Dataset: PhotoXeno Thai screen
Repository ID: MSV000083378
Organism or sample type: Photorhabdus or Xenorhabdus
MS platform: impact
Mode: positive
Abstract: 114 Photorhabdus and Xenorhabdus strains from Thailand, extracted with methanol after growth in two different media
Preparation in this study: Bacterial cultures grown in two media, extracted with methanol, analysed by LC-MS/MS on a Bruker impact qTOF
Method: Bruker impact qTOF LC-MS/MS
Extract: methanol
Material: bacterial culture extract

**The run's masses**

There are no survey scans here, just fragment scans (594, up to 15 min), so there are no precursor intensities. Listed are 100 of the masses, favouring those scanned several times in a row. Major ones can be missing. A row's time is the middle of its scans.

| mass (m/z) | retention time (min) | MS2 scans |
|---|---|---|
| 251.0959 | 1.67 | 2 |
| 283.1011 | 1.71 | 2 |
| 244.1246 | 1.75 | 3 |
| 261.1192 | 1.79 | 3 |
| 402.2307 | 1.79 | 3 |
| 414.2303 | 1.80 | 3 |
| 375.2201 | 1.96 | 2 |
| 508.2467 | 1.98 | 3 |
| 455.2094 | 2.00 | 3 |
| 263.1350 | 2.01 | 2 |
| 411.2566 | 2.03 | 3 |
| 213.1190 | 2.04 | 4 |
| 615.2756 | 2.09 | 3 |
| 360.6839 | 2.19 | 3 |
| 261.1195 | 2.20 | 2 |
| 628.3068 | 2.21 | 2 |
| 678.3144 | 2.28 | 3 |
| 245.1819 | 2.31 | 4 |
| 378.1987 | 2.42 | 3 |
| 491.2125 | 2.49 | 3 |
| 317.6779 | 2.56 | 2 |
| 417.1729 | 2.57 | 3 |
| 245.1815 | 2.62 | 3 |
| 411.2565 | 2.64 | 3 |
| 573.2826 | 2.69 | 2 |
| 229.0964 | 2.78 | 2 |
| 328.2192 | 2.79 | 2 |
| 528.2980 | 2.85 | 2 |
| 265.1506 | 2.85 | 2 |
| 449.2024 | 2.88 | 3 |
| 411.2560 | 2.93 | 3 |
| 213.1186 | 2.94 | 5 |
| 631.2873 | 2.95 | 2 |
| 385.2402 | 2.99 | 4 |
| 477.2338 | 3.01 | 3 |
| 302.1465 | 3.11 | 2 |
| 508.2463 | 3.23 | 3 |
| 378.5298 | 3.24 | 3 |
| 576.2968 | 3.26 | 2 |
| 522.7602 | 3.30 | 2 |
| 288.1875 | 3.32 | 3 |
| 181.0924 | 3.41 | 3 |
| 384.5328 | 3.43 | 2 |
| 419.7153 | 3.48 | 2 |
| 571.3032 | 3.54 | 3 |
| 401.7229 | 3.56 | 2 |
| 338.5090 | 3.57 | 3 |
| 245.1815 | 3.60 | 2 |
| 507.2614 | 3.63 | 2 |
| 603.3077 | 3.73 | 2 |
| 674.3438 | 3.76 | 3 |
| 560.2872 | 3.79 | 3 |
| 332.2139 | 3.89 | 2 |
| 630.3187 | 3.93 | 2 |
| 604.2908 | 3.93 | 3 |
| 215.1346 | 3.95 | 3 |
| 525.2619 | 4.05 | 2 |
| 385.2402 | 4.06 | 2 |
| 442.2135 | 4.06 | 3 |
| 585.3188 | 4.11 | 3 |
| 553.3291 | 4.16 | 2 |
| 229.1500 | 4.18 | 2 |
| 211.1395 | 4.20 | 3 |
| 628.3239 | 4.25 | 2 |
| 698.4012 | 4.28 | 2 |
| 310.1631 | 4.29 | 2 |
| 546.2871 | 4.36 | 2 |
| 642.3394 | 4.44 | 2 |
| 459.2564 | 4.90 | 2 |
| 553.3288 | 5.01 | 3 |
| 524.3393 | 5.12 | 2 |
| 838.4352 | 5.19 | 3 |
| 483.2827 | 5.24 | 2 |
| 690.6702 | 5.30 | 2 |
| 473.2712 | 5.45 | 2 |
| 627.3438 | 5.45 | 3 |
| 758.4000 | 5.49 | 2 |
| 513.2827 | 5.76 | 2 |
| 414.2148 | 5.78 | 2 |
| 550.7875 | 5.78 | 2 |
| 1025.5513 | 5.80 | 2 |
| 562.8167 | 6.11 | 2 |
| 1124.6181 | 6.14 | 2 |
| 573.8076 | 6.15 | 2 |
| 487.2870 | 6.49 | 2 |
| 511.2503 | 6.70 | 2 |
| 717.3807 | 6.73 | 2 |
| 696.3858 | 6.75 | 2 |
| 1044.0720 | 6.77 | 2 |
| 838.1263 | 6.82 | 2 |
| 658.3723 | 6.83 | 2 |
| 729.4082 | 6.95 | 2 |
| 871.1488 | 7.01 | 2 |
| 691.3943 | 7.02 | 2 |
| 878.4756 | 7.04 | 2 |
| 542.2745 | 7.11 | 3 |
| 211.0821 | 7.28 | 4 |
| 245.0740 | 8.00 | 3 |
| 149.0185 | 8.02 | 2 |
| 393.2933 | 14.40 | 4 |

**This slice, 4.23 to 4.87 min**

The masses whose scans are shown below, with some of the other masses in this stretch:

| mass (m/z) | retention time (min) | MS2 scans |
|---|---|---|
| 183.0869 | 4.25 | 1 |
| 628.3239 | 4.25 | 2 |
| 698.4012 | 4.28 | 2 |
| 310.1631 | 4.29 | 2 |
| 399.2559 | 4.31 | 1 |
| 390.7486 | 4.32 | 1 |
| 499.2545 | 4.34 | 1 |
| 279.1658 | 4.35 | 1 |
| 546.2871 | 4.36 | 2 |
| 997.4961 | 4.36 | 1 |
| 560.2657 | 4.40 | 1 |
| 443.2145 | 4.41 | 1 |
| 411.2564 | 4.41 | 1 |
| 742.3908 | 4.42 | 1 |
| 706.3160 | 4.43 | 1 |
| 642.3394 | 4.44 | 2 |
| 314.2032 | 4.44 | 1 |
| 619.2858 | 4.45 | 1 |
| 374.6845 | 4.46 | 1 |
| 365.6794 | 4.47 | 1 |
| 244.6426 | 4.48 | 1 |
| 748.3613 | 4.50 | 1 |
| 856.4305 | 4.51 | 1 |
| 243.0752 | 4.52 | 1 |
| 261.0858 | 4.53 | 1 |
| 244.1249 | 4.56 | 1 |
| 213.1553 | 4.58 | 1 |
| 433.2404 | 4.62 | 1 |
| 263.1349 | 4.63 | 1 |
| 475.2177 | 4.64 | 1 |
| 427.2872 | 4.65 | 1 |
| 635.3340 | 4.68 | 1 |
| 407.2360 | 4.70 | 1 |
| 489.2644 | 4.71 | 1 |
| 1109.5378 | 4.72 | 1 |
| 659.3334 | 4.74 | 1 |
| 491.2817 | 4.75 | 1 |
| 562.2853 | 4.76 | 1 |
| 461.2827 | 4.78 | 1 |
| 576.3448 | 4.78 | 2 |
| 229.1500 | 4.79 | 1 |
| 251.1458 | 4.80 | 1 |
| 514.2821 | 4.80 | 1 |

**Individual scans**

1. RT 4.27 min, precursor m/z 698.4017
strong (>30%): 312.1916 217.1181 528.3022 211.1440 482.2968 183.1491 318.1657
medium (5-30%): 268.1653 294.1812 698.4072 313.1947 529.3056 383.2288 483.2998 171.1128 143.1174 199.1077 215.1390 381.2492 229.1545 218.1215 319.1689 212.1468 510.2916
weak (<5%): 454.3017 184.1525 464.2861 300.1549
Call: Likely formula C32H55N7O10 ([M+H]+, ion C32H56N7O10+). Likely class: Polypeptides.
Assigned peaks: 698.4072 C32H56N7O10+ precursor; 211.1440 C11H19N2O2+; 199.1077 C9H15N2O3+; 171.1128 C8H15N2O2+; 143.1174 C7H15N2O+

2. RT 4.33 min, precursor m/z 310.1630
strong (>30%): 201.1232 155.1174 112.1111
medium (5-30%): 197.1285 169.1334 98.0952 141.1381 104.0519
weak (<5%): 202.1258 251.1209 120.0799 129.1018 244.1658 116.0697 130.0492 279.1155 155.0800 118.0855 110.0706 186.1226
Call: Small ions: 141.1381 C8H17N2+, 112.1111 C7H14N+, 98.0952 C6H12N+.

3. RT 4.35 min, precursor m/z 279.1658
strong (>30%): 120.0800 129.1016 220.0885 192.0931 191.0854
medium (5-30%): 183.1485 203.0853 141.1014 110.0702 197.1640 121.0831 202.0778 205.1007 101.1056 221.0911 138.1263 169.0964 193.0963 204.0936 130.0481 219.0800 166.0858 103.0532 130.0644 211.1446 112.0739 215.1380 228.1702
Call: Likely formula C15H22N2O3 ([M+H]+, ion C15H23N2O3+). A better scan would help confirm this.
Assigned peaks: 211.1446 C11H19N2O2+ (C4H4O lost); 197.1640 C11H21N2O+ (C4H2O2 lost); 169.0964 C8H13N2O2+; 166.0858 C9H12NO2+; 141.1014 C7H13N2O+; 138.1263 C9H16N+; 130.0644 C9H8N+; 130.0481 C5H8NO3+; 112.0739 C6H10NO+; 103.0532 C8H7+; 101.1056 C5H13N2+

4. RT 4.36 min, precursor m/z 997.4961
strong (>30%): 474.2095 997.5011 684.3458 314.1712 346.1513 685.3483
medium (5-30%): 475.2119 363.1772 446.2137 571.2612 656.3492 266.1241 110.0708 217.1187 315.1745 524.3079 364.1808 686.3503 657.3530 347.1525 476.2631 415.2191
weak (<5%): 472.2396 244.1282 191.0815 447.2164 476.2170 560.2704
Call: Likely formula C46H68N12O13 ([M+H]+, ion C46H69N12O13+).
Possible structures for C46H68N12O13 [M+H]+ (probability): CC(C)CC(NC(=O)C1CCCN1C(=O)C(CCC(N)=O)NC(=O)C(Cc1cnc[nH]1)NC(=O)C1CCCN1C(=O)C1CCC(=O)N1)C(=O)N1CCCC1C(=O)N1CCCC1C(=O)NC(C(=O)O)C(C)O (in silico) 0.08; CCC(C)C(NC(=O)C1CCCN1C(=O)C(CCC(N)=O)NC(=O)C(Cc1cnc[nH]1)NC(=O)C1CCCN1C(=O)C1CCC(=O)N1)C(=O)N1CCCC1C(=O)N1CCCC1C(=O)NC(C(=O)O)C(C)O (in silico) 0.03; none of these 0.89
Assigned peaks: 997.5011 C46H69N12O13+ precursor; 191.0815 C10H11N2O2+; 110.0708 C5H8N3+

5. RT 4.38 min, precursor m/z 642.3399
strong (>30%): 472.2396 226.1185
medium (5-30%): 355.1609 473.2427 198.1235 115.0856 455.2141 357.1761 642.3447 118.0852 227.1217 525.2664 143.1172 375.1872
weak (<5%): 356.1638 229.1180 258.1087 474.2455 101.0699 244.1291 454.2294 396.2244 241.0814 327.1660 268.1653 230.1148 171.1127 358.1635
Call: Likely formula C28H47N7O10 ([M+H]+, ion C28H48N7O10+).
Possible structures for C28H47N7O10 [M+H]+ (probability): CCC(C)C(NC(=O)CN)C(=O)N1CCCC1C(=O)NC(CCC(N)=O)C(=O)NC(CCC(=O)O)C(=O)NC(C(=O)O)C(C)C (in silico) 0.10; none of these 0.90
Assigned peaks: 642.3447 C28H48N7O10+ precursor; 226.1185 C10H16N3O3+; 198.1235 C9H16N3O2+; 143.1172 C7H15N2O+; 118.0852 C5H12NO2+; 115.0856 C5H11N2O+

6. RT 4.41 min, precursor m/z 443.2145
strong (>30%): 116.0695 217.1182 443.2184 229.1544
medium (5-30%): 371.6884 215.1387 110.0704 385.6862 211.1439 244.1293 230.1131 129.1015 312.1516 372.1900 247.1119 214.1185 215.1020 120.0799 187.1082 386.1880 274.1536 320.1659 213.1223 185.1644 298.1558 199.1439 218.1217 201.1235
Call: Small ions: 116.0695 C5H10NO2+. Tentative formulas, best first: C24H31N2O6+ 0.13.

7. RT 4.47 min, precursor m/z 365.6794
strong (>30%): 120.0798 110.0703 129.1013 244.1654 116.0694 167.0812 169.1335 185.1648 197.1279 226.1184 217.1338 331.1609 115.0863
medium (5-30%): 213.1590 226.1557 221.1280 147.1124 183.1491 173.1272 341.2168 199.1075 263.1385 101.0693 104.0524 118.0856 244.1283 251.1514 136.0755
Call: Small ions: 118.0856 C5H12NO2+, 116.0694 C5H10NO2+, 115.0863 C5H11N2O+, 101.0693 C4H9N2O+.

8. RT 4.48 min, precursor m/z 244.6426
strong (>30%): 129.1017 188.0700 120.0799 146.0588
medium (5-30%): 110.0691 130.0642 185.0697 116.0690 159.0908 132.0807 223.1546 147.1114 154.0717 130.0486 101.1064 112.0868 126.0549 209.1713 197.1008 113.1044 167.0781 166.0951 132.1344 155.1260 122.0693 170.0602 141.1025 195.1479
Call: Unknown.

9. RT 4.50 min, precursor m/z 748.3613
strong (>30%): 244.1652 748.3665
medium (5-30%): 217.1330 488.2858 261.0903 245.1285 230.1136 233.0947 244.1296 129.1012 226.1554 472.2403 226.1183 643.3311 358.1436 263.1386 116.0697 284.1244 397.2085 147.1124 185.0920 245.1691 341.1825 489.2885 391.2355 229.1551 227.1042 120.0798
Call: Tentatively CSCCC(NC(=O)C(N)CCC(=O)O)C(=O)N1CCCC1C(=O)NC(Cc1ccccc1)C(=O)N1CCCC1C(=O)NC(CCCCN)C(=O)O or a related isomer (C35H53N7O9S, [M+H]+).
Possible structures for C35H53N7O9S [M+H]+ (probability): CSCCC(NC(=O)C(N)CCC(=O)O)C(=O)N1CCCC1C(=O)NC(Cc1ccccc1)C(=O)N1CCCC1C(=O)NC(CCCCN)C(=O)O 0.38; CSCCC(N)C(=O)NC(CCC(=O)O)C(=O)N1CCCC1C(=O)NC(Cc1ccccc1)C(=O)N1CCCC1C(=O)NC(CCCCN)C(=O)O (in silico) 0.04; none of these 0.58
Assigned peaks: 748.3665 C35H54N7O9S+ precursor; 244.1652 C11H22N3O3+; 185.0920 C8H13N2O3+; 147.1124 C6H15N2O2+; 116.0697 C5H10NO2+

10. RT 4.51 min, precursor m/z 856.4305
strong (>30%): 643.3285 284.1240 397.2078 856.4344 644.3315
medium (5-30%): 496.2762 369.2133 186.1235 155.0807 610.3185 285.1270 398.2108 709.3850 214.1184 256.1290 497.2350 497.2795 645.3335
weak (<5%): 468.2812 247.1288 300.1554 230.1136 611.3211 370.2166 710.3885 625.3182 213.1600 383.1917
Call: Likely formula C37H61N9O14 ([M+H]+, ion C37H62N9O14+).
Possible structures for C37H61N9O14 [M+H]+ (probability): CCC(C)C(NC(=O)C(CCC(=O)O)NC(=O)CNC(=O)C1CCCN1C(=O)C(NC(=O)C(N)CC(N)=O)C(C)C)C(=O)NC(C(=O)NC(CCC(=O)O)C(=O)O)C(C)C (in silico) 0.07; CC(C)CC(NC(=O)C(CCC(=O)O)NC(=O)CNC(=O)C1CCCN1C(=O)C(NC(=O)C(N)CC(N)=O)C(C)C)C(=O)NC(C(=O)NC(CCC(=O)O)C(=O)O)C(C)C (in silico) 0.04; none of these 0.89
Assigned peaks: 856.4344 C37H62N9O14+ precursor; 214.1184 C9H16N3O3+; 186.1235 C8H16N3O2+; 155.0807 C7H11N2O2+

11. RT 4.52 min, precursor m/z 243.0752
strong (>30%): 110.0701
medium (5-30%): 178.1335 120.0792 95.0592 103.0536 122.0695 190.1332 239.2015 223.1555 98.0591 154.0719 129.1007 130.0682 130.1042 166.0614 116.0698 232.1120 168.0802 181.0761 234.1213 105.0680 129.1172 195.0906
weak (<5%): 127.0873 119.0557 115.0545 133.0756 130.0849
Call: Tentative formulas, best first: C13H11N2O3+ 0.54. Top candidate: [M+H]+ of C13H10N2O3. If C13H11N2O3+: fragments: 181.0761 C12H9N2+, 168.0802 C12H10N+, 115.0545 C9H7+, 103.0536 C8H7+, 95.0592 C5H7N2+.

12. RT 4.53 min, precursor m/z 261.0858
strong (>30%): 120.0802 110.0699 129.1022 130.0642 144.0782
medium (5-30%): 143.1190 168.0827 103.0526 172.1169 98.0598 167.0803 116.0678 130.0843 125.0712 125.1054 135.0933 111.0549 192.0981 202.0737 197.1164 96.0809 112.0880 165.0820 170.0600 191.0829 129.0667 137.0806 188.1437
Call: Small ions: 96.0809 C6H10N+.

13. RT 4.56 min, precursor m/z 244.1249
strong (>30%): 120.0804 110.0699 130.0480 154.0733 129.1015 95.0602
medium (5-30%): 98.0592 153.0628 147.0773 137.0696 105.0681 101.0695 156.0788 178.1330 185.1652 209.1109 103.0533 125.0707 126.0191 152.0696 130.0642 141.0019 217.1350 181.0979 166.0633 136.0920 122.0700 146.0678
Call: Losses from the precursor: C3H9NO2 to 153.0628. Small ions: 101.0695 C4H9N2O+.

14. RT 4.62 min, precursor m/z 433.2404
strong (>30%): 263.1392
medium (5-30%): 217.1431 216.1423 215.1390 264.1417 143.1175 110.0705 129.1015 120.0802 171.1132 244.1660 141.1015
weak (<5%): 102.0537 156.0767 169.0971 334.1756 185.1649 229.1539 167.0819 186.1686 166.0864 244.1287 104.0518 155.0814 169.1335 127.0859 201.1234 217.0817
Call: Tentatively CC(N)C(=O)NC(C(=O)N1CCCC1C(=O)NC(Cc1ccccc1)C(=O)O)C(C)C or a related isomer (C22H32N4O5, [M+H]+).
Possible structures for C22H32N4O5 [M+H]+ (probability): CC(N)C(=O)NC(C(=O)N1CCCC1C(=O)NC(Cc1ccccc1)C(=O)O)C(C)C 0.12; CC(NC(=O)C(N)C(C)C)C(=O)N1CCCC1C(=O)NC(Cc1ccccc1)C(=O)O (in silico) 0.04; none of these 0.84
Assigned peaks: 334.1756 C17H24N3O4+ (C5H9NO lost); 185.1649 C10H21N2O+; 171.1132 C8H15N2O2+; 169.0971 C8H13N2O2+; 156.0767 C6H10N3O2+; 143.1175 C7H15N2O+; 141.1015 C7H13N2O+; 110.0705 C5H8N3+; 102.0537 C4H8NO2+

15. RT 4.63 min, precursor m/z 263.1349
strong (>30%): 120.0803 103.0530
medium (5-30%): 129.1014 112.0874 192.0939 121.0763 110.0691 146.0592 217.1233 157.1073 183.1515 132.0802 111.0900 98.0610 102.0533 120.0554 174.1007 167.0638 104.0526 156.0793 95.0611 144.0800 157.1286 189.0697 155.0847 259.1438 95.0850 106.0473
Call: Small ions: 102.0533 C4H8NO2+, 95.0611 C5H7N2+. Tentative formulas, best first: C14H19N2O3+ 0.09.

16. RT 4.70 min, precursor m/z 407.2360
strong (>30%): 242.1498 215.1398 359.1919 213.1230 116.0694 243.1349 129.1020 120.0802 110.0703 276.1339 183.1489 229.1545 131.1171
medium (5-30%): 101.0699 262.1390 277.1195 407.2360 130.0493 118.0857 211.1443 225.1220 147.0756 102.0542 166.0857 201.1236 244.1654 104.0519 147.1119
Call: Small ions: 118.0857 C5H12NO2+, 116.0694 C5H10NO2+, 102.0542 C4H8NO2+, 101.0699 C4H9N2O+. Tentative formulas, best first: C18H35N2O8+ 0.09.

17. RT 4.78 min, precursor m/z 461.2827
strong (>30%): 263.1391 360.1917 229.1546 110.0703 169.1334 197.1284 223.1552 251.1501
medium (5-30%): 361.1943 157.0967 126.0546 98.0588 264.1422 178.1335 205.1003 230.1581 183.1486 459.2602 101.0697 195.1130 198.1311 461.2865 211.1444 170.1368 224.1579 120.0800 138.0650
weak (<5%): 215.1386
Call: Ion formula probably C23H37N6O4+.
Assigned peaks: 461.2865 C23H37N6O4+ precursor; 360.1917 C19H26N3O4+; 263.1391 C14H19N2O3+; 223.1552 C11H19N4O+; 205.1003 C16H13+; 197.1284 C10H17N2O2+; 195.1130 C10H15N2O2+; 178.1335 C10H16N3+; 169.1334 C9H17N2O+; 157.0967 C7H13N2O2+; 138.0650 C6H8N3O+; 126.0546 C6H8NO2+; 110.0703 C5H8N3+; 101.0697 C4H9N2O+; 98.0588 C5H8NO+

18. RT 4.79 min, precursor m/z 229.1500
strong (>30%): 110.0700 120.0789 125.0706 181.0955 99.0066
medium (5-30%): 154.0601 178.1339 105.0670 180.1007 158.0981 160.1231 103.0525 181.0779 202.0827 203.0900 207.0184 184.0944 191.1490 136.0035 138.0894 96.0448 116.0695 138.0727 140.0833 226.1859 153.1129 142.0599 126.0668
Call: Losses from the precursor: C2H7N to 184.0944.

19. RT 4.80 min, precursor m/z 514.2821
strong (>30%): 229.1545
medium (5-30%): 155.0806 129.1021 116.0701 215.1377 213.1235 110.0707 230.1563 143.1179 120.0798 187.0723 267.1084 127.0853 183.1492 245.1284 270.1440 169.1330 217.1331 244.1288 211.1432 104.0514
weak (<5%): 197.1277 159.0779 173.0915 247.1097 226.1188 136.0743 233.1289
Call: Ion formula probably C23H40N5O8+. This ion alone may not settle the call.
Assigned peaks: 270.1440 C12H20N3O4+; 247.1097 C18H15O+; 217.1331 C13H17N2O+; 213.1235 C10H17N2O3+; 211.1432 C11H19N2O2+; 197.1277 C10H17N2O2+; 173.0915 C7H13N2O3+; 169.1330 C9H17N2O+; 155.0806 C7H11N2O2+; 143.1179 C7H15N2O+; 136.0743 C8H10NO+; 127.0853 C6H11N2O+; 116.0701 C5H10NO2+; 110.0707 C5H8N3+

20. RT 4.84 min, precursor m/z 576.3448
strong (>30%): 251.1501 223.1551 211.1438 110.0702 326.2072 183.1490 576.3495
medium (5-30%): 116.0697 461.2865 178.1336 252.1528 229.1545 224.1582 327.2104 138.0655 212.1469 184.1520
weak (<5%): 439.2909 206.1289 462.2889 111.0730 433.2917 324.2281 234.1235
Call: Likely formula C28H45N7O6 ([M+H]+, ion C28H46N7O6+).
Possible structures for C28H45N7O6 [M+H]+ (probability): CC(C)CC(NC(=O)C1CCCN1C(=O)C(CC(C)C)NC(=O)C(N)Cc1cnc[nH]1)C(=O)N1CCCC1C(=O)O 0.13; CCC(C)C(NC(=O)C1CCCN1C(=O)C(NC(=O)C(N)Cc1cnc[nH]1)C(C)CC)C(=O)N1CCCC1C(=O)O (in silico) 0.04; CCC(C)C(NC(=O)C(N)Cc1cnc[nH]1)C(=O)N1CCCC1C(=O)NC(CC(C)C)C(=O)N1CCCC1C(=O)O (in silico) 0.03; none of these 0.80
Assigned peaks: 576.3495 C28H46N7O6+ precursor; 211.1438 C11H19N2O2+; 178.1336 C10H16N3+; 138.0655 C6H8N3O+; 116.0697 C5H10NO2+; 110.0702 C5H8N3+

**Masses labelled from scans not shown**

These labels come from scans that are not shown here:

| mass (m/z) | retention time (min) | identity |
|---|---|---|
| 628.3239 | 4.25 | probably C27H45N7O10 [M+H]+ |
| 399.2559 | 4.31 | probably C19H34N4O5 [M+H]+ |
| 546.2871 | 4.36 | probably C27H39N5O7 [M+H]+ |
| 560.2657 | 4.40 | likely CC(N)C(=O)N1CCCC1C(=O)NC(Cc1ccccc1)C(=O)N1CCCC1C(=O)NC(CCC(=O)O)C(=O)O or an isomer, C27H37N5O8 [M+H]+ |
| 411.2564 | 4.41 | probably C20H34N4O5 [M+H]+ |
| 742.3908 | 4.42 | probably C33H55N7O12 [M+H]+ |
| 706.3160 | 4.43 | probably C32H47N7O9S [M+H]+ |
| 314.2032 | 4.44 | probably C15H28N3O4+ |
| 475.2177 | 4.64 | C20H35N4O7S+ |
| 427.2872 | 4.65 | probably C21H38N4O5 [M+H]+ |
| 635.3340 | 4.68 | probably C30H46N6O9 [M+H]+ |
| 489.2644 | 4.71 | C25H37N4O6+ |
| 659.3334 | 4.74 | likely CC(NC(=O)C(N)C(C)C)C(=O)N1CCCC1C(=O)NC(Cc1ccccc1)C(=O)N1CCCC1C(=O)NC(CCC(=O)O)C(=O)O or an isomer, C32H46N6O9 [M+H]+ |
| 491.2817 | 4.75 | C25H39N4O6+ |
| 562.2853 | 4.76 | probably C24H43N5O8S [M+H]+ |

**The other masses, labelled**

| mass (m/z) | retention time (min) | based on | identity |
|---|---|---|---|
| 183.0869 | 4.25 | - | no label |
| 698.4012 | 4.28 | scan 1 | probably C32H55N7O10 [M+H]+ |
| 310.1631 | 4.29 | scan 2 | no label |
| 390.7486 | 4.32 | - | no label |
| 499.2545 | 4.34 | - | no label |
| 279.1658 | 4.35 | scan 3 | probably C15H22N2O3 [M+H]+ |
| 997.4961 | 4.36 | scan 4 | probably C46H68N12O13 [M+H]+ |
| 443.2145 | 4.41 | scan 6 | no label |
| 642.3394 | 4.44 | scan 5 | probably C28H47N7O10 [M+H]+ |
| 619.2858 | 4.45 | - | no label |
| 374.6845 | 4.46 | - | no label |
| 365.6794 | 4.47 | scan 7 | no label |
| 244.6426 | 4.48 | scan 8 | no label |
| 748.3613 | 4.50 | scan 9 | tentatively CSCCC(NC(=O)C(N)CCC(=O)O)C(=O)N1CCCC1C(=O)NC(Cc1ccccc1)C(=O)N1CCCC1C(=O)NC(CCCCN)C(=O)O or an isomer, C35H53N7O9S [M+H]+ |
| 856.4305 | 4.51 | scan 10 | probably C37H61N9O14 [M+H]+ |
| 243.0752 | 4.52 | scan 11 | no label |
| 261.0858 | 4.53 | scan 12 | no label |
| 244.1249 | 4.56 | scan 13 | no label |
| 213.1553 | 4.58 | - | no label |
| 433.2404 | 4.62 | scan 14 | tentatively CC(N)C(=O)NC(C(=O)N1CCCC1C(=O)NC(Cc1ccccc1)C(=O)O)C(C)C or an isomer, C22H32N4O5 [M+H]+ |
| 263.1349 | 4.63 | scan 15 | no label |
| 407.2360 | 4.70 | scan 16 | no label |
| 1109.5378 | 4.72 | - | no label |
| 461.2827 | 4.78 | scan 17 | tentatively C23H37N6O4+ |
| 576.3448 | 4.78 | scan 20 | probably C28H45N7O6 [M+H]+ |
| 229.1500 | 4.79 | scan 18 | no label |
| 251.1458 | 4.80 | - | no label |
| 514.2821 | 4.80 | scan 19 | tentatively C23H40N5O8+ |